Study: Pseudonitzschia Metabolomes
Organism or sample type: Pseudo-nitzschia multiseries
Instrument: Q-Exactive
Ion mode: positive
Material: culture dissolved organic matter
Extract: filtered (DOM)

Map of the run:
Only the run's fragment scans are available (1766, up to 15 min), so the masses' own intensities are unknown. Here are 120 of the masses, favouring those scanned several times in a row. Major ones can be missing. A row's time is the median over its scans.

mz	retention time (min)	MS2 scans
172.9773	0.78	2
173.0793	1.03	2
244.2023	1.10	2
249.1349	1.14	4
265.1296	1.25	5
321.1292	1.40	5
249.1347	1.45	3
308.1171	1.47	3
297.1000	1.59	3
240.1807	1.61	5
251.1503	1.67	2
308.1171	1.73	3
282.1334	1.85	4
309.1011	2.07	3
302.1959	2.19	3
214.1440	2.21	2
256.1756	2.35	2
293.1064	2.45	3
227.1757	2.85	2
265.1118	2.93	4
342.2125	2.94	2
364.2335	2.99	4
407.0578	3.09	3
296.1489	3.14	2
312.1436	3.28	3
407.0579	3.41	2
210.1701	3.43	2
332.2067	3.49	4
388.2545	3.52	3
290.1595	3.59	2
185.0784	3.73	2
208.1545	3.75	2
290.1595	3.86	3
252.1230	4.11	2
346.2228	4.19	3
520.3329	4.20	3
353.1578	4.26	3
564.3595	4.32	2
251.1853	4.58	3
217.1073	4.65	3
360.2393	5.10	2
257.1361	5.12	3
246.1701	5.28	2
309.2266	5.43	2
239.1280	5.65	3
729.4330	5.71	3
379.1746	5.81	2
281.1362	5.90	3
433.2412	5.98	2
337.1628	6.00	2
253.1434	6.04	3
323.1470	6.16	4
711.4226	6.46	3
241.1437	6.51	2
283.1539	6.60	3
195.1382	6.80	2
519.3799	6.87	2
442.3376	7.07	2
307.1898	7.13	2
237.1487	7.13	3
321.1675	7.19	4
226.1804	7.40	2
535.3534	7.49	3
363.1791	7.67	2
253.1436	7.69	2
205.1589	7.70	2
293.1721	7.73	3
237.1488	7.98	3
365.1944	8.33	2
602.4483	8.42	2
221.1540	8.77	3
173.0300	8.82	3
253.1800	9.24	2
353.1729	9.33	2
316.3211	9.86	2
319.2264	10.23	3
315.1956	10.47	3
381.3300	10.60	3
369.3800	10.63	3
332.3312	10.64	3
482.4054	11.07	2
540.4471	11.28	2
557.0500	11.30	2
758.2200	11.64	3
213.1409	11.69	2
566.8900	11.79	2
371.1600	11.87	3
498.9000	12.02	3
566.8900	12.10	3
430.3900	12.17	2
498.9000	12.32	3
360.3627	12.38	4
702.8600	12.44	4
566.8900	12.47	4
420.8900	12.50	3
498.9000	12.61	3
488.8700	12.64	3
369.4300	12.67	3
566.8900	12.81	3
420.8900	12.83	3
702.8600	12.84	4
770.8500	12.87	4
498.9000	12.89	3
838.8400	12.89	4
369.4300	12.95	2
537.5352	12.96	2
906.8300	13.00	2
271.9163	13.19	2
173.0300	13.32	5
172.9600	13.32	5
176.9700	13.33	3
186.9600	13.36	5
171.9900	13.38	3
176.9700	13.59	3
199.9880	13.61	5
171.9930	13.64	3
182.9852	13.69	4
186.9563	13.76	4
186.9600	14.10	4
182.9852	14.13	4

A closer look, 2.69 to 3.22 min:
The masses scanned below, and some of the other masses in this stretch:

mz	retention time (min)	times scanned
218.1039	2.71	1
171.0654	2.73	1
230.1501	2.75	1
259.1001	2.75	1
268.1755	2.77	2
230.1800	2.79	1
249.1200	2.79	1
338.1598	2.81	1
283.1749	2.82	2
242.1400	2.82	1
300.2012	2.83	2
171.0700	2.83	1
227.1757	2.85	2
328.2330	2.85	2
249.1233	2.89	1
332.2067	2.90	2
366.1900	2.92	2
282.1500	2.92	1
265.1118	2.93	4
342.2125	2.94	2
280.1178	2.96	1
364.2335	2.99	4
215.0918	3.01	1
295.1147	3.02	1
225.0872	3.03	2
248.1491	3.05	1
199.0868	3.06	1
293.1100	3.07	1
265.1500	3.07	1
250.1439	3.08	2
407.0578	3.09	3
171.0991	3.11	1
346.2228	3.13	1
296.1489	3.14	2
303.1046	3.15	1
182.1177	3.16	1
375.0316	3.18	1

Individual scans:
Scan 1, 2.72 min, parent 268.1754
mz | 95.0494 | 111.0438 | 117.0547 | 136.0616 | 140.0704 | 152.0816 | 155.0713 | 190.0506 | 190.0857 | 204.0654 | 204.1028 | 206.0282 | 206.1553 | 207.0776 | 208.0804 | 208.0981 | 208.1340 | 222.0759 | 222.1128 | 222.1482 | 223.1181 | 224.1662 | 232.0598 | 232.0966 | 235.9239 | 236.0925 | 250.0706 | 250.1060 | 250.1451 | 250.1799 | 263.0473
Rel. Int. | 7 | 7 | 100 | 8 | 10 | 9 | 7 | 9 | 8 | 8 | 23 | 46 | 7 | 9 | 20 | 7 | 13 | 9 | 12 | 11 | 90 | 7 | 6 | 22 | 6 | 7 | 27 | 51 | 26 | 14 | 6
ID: The ion is C11H26NO6+. This scan alone may not settle the call.

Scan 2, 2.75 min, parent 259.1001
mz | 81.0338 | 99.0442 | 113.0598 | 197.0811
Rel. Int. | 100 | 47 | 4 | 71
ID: Ranked ion formulas (unconfirmed): C12H19O4S+, score 0.88. If C12H19O4S+: fragments: 197.0811 C10H13O4+, 113.0598 C6H9O2+, 99.0442 C5H7O2+, 81.0338 C5H5O+.

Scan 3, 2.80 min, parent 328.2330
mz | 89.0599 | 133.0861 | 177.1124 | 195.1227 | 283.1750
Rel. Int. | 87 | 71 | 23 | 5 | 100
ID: [M+NH4]+ of C14H30O7; best candidate, uncertain: CCOCCOCCOCCOCCOCCOCCO. Class: Organooxygen compounds.
Structure candidates for C14H30O7 [M+NH4]+, most likely first: CCOCCOCCOCCOCCOCCOCCO: 63%; something else: 37%
Assigned peaks: 89.0599: C4H9O2+; 133.0861: C6H13O3+; 177.1124: C8H17O4+; 195.1227: C8H19O5+; 283.1750: C12H27O7+ (C2H7N lost)

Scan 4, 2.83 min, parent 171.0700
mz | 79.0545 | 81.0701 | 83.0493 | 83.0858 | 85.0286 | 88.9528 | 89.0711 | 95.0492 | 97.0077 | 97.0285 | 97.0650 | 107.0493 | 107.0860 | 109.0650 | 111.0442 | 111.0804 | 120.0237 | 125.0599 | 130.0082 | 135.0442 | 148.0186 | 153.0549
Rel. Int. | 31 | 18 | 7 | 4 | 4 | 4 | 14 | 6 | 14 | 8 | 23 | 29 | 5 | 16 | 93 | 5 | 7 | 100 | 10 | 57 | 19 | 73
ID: Low-mass fragments fit 111.0804 C7H11O+, 109.0650 C7H9O+, 107.0860 C8H11+, 97.0650 C6H9O+, 95.0492 C6H7O+, 81.0701 C6H9+, 79.0545 C6H7+.

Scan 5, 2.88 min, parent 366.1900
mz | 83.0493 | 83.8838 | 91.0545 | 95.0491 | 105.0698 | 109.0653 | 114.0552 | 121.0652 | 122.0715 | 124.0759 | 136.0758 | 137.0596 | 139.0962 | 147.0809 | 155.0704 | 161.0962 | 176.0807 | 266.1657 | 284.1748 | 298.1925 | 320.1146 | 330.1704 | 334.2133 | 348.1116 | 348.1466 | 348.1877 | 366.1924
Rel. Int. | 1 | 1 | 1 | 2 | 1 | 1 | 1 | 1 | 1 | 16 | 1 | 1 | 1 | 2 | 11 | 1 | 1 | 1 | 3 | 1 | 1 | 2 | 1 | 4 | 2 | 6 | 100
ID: Tentative composition C19H28NO6+.
Assigned peaks: 83.0493: C5H7O+; 91.0545: C7H7+; 95.0491: C6H7O+; 105.0698: C8H9+; 109.0653: C7H9O+; 114.0552: C5H8NO2+; 121.0652: C8H9O+; 124.0759: C7H10NO+; 136.0758: C8H10NO+; 137.0596: C8H9O2+; 147.0809: C10H11O+; 155.0704: C8H11O3+; 161.0962: C11H13O+; 330.1704: C19H24NO4+ (2 H2O lost); 366.1924: precursor

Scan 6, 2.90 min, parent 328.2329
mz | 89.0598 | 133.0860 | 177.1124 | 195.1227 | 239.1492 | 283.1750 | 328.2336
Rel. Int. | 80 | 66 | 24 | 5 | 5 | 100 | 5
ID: [M+NH4]+ of C14H30O7; best candidate, uncertain: CCOCCOCCOCCOCCOCCOCCO. Class: Organooxygen compounds.
Structure candidates for C14H30O7 [M+NH4]+, most likely first: CCOCCOCCOCCOCCOCCOCCO: 63%; something else: 37%
Assigned peaks: 89.0598: C4H9O2+; 133.0860: C6H13O3+; 177.1124: C8H17O4+; 195.1227: C8H19O5+; 239.1492: C10H23O6+ (C4H11NO lost); 283.1750: C12H27O7+ (C2H7N lost); 328.2336: precursor

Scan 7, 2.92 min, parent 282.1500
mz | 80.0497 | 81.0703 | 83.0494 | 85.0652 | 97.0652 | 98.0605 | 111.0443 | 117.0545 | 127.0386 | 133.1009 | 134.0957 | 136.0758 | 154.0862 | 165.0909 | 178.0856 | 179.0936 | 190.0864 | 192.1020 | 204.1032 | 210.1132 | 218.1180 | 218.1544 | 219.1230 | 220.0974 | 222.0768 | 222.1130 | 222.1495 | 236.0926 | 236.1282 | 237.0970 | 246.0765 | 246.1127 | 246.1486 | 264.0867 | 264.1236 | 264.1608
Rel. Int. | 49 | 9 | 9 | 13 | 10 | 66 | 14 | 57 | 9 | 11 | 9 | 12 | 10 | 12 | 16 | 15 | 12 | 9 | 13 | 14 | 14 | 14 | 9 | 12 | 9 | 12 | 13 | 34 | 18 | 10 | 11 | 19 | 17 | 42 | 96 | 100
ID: Losses from the precursor: C6H6 to 204.1032. Low-mass fragments fit 136.0758 C8H10NO+, 133.1009 C10H13+, 117.0545 C5H9O3+, 111.0443 C6H7O2+, 98.0605 C5H8NO+, 97.0652 C6H9O+, 85.0652 C5H9O+, 83.0494 C5H7O+, 81.0703 C6H9+, 80.0497 C5H6N+.

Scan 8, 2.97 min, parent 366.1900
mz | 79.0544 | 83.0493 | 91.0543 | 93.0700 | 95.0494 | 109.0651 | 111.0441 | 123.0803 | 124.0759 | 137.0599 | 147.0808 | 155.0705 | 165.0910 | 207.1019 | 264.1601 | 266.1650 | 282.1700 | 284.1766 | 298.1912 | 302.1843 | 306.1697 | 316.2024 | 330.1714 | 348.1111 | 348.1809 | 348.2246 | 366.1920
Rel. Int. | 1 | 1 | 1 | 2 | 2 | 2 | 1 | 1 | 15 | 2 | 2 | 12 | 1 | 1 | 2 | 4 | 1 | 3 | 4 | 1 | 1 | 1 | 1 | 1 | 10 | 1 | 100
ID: Tentative composition C19H28NO6+.
Assigned peaks: 79.0544: C6H7+; 83.0493: C5H7O+; 91.0543: C7H7+; 93.0700: C7H9+; 95.0494: C6H7O+; 109.0651: C7H9O+; 111.0441: C6H7O2+; 123.0803: C8H11O+; 124.0759: C7H10NO+; 137.0599: C8H9O2+; 147.0808: C10H11O+; 155.0705: C8H11O3+; 165.0910: C10H13O2+; 207.1019: C12H15O3+; 264.1601: C15H22NO3+; 282.1700: C15H24NO4+ (C4H4O2 lost); 306.1697: C17H24NO4+ (C2H4O2 lost); 330.1714: C19H24NO4+ (2 H2O lost); 348.1809: C19H26NO5+ (H2O lost); 366.1920: precursor

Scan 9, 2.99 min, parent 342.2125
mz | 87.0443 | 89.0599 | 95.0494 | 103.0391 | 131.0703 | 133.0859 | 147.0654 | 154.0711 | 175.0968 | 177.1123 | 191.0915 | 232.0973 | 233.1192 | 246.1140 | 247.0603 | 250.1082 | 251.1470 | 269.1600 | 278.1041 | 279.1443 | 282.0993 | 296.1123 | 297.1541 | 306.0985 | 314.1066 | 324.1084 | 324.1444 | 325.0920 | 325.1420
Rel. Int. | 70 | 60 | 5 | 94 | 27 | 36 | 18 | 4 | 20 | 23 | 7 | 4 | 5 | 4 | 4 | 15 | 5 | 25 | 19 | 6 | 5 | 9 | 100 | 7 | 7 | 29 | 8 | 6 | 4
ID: Tentatively CCOC(=O)COCCOCCOCCOCCOCCO or a related isomer (C14H28O8, [M+NH4]+).
Structure candidates for C14H28O8 [M+NH4]+, most likely first: CCOC(=O)COCCOCCOCCOCCOCCO: 42%; something else: 58%
Assigned peaks: 87.0443: C4H7O2+; 89.0599: C4H9O2+; 95.0494: C6H7O+; 103.0391: C4H7O3+; 131.0703: C6H11O3+; 133.0859: C6H13O3+; 147.0654: C6H11O4+; 154.0711: C4H12NO5+; 175.0968: C8H15O4+; 177.1123: C8H17O4+; 269.1600: C11H25O7+ (C3H7NO lost); 279.1443: C12H23O7+; 297.1541: C12H25O8+ (C2H7N lost)

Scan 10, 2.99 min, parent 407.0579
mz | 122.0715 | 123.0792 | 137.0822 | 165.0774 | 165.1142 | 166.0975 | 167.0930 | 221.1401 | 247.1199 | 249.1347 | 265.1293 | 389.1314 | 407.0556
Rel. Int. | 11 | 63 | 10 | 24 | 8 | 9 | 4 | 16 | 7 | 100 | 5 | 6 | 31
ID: Low-mass fragments fit 166.0975 C8H12N3O+, 165.1142 C8H13N4+, 137.0822 C6H9N4+, 122.0715 C6H8N3+.

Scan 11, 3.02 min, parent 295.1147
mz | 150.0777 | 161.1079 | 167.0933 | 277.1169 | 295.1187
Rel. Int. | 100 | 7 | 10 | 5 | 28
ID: C11H15N6O4+; most likely C11H14N6O4 as [M+H]+. No structure assigned. This scan alone may not settle the call.
Structure candidates for C11H14N6O4 [M+H]+, most likely first: NC(=O)Nc1ncnc2c1ncn2C1CC(O)C(CO)O1: 17%; something else: 83%
Assigned peaks: 150.0777: C6H8N5+; 167.0933: C7H11N4O+; 295.1187: precursor

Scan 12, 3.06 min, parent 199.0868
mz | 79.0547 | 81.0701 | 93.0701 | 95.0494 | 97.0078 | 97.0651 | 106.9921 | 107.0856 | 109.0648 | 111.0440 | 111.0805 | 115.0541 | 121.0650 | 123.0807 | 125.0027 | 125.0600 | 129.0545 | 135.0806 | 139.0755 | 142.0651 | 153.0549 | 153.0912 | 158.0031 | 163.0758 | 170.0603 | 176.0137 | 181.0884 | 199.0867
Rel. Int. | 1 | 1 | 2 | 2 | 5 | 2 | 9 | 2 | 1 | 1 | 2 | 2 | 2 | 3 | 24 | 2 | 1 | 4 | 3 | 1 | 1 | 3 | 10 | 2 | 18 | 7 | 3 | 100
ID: Tentative composition C12H11N2O+. This scan alone may not settle the call.

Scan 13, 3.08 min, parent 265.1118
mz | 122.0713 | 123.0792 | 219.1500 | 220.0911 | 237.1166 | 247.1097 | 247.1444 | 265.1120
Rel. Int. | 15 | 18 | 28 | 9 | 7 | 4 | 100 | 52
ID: Tentative composition C12H17N4OS+.

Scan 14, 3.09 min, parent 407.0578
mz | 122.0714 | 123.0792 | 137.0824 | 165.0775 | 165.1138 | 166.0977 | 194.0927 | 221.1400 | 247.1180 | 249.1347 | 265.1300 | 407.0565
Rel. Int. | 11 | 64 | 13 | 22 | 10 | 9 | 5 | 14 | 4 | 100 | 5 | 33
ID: Low-mass fragments fit 166.0977 C8H12N3O+, 165.1138 C8H13N4+, 137.0824 C6H9N4+, 122.0714 C6H8N3+.

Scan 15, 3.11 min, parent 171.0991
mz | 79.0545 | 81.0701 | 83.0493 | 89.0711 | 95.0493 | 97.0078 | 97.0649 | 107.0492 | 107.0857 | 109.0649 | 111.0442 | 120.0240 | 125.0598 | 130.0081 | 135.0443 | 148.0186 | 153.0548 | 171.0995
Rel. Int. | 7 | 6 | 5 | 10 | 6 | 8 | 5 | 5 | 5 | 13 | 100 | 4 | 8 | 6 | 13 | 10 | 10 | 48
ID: Low-mass fragments fit 125.0598 C7H9O2+, 111.0442 C6H7O2+, 95.0493 C6H7O+.

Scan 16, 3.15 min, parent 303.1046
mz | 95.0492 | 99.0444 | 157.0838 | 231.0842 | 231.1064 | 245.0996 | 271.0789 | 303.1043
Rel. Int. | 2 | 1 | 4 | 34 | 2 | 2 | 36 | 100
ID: Tentative composition C11H20NaO8+. This scan alone may not settle the call.
Assigned peaks: 95.0492: C6H7O+; 99.0444: C5H7O2+; 157.0838: C6H14NaO3+; 231.0842: C8H16NaO6+ (C3H4O2 lost); 245.0996: C9H18NaO6+ (C2H2O2 lost); 271.0789: C10H16NaO7+ (CH4O lost); 303.1043: precursor

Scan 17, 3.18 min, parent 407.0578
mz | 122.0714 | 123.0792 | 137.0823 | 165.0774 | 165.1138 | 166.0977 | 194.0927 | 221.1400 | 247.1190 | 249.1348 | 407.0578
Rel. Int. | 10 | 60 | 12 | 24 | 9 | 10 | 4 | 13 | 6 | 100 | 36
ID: Low-mass fragments fit 166.0977 C8H12N3O+, 165.1138 C8H13N4+, 137.0823 C6H9N4+, 122.0714 C6H8N3+.

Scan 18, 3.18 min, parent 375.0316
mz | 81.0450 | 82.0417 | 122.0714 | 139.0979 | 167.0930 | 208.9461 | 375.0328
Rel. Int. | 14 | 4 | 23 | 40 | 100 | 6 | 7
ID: Ranked ion formulas (unconfirmed): C9H13N4NaO9P+, score 0.55; C16H12ClN4O3S+, score 0.13. If right, neutral C9H13N4O9P, [M+Na]+. If C9H13N4NaO9P+: assigned ions: 208.9461 C2H3NaO8P+, 167.0930 C7H11N4O+, 139.0979 C6H11N4+, 122.0714 C6H8N3+, 81.0450 C4H5N2+.

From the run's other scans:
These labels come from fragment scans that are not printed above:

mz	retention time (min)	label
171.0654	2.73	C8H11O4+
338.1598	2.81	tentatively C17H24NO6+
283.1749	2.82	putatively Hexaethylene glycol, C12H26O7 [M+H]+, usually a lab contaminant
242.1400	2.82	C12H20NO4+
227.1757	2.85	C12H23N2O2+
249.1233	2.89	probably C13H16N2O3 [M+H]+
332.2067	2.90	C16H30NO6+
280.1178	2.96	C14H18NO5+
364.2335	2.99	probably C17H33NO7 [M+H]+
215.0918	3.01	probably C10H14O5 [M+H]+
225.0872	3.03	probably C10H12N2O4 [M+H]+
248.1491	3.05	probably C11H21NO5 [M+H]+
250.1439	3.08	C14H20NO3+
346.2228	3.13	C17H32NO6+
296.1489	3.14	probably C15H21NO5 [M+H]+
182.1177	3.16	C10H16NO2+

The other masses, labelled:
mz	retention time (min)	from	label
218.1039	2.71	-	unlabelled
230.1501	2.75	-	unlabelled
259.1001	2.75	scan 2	unlabelled
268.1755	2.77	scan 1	probably C11H26NO6+
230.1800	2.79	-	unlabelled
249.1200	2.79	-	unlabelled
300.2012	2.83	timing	probably [M+NH4]+ of the molecule that gives 283.1749 (putatively Hexaethylene glycol), usually a lab contaminant
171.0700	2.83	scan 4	unlabelled
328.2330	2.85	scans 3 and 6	tentatively CCOCCOCCOCCOCCOCCOCCO, C14H30O7 [M+NH4]+, usually a lab contaminant
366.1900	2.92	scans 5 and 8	tentatively C19H28NO6+
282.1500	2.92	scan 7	unlabelled
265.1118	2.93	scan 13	tentatively C12H17N4OS+
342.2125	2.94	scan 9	tentatively CCOC(=O)COCCOCCOCCOCCOCCO or an isomer, C14H28O8 [M+NH4]+, usually a lab contaminant
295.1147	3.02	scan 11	probably C11H14N6O4 [M+H]+
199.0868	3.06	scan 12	tentatively C12H11N2O+
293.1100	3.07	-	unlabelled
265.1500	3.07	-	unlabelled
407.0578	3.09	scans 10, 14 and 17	unlabelled
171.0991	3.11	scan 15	unlabelled
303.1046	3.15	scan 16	tentatively C11H20NaO8+
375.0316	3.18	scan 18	unlabelled

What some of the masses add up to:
- At 2.82 min, 2 masses probably come from one molecule, putatively Hexaethylene glycol (C12H26O7), usually a lab contaminant: 283.1749 [M+H]+ and 300.2012 [M+NH4]+.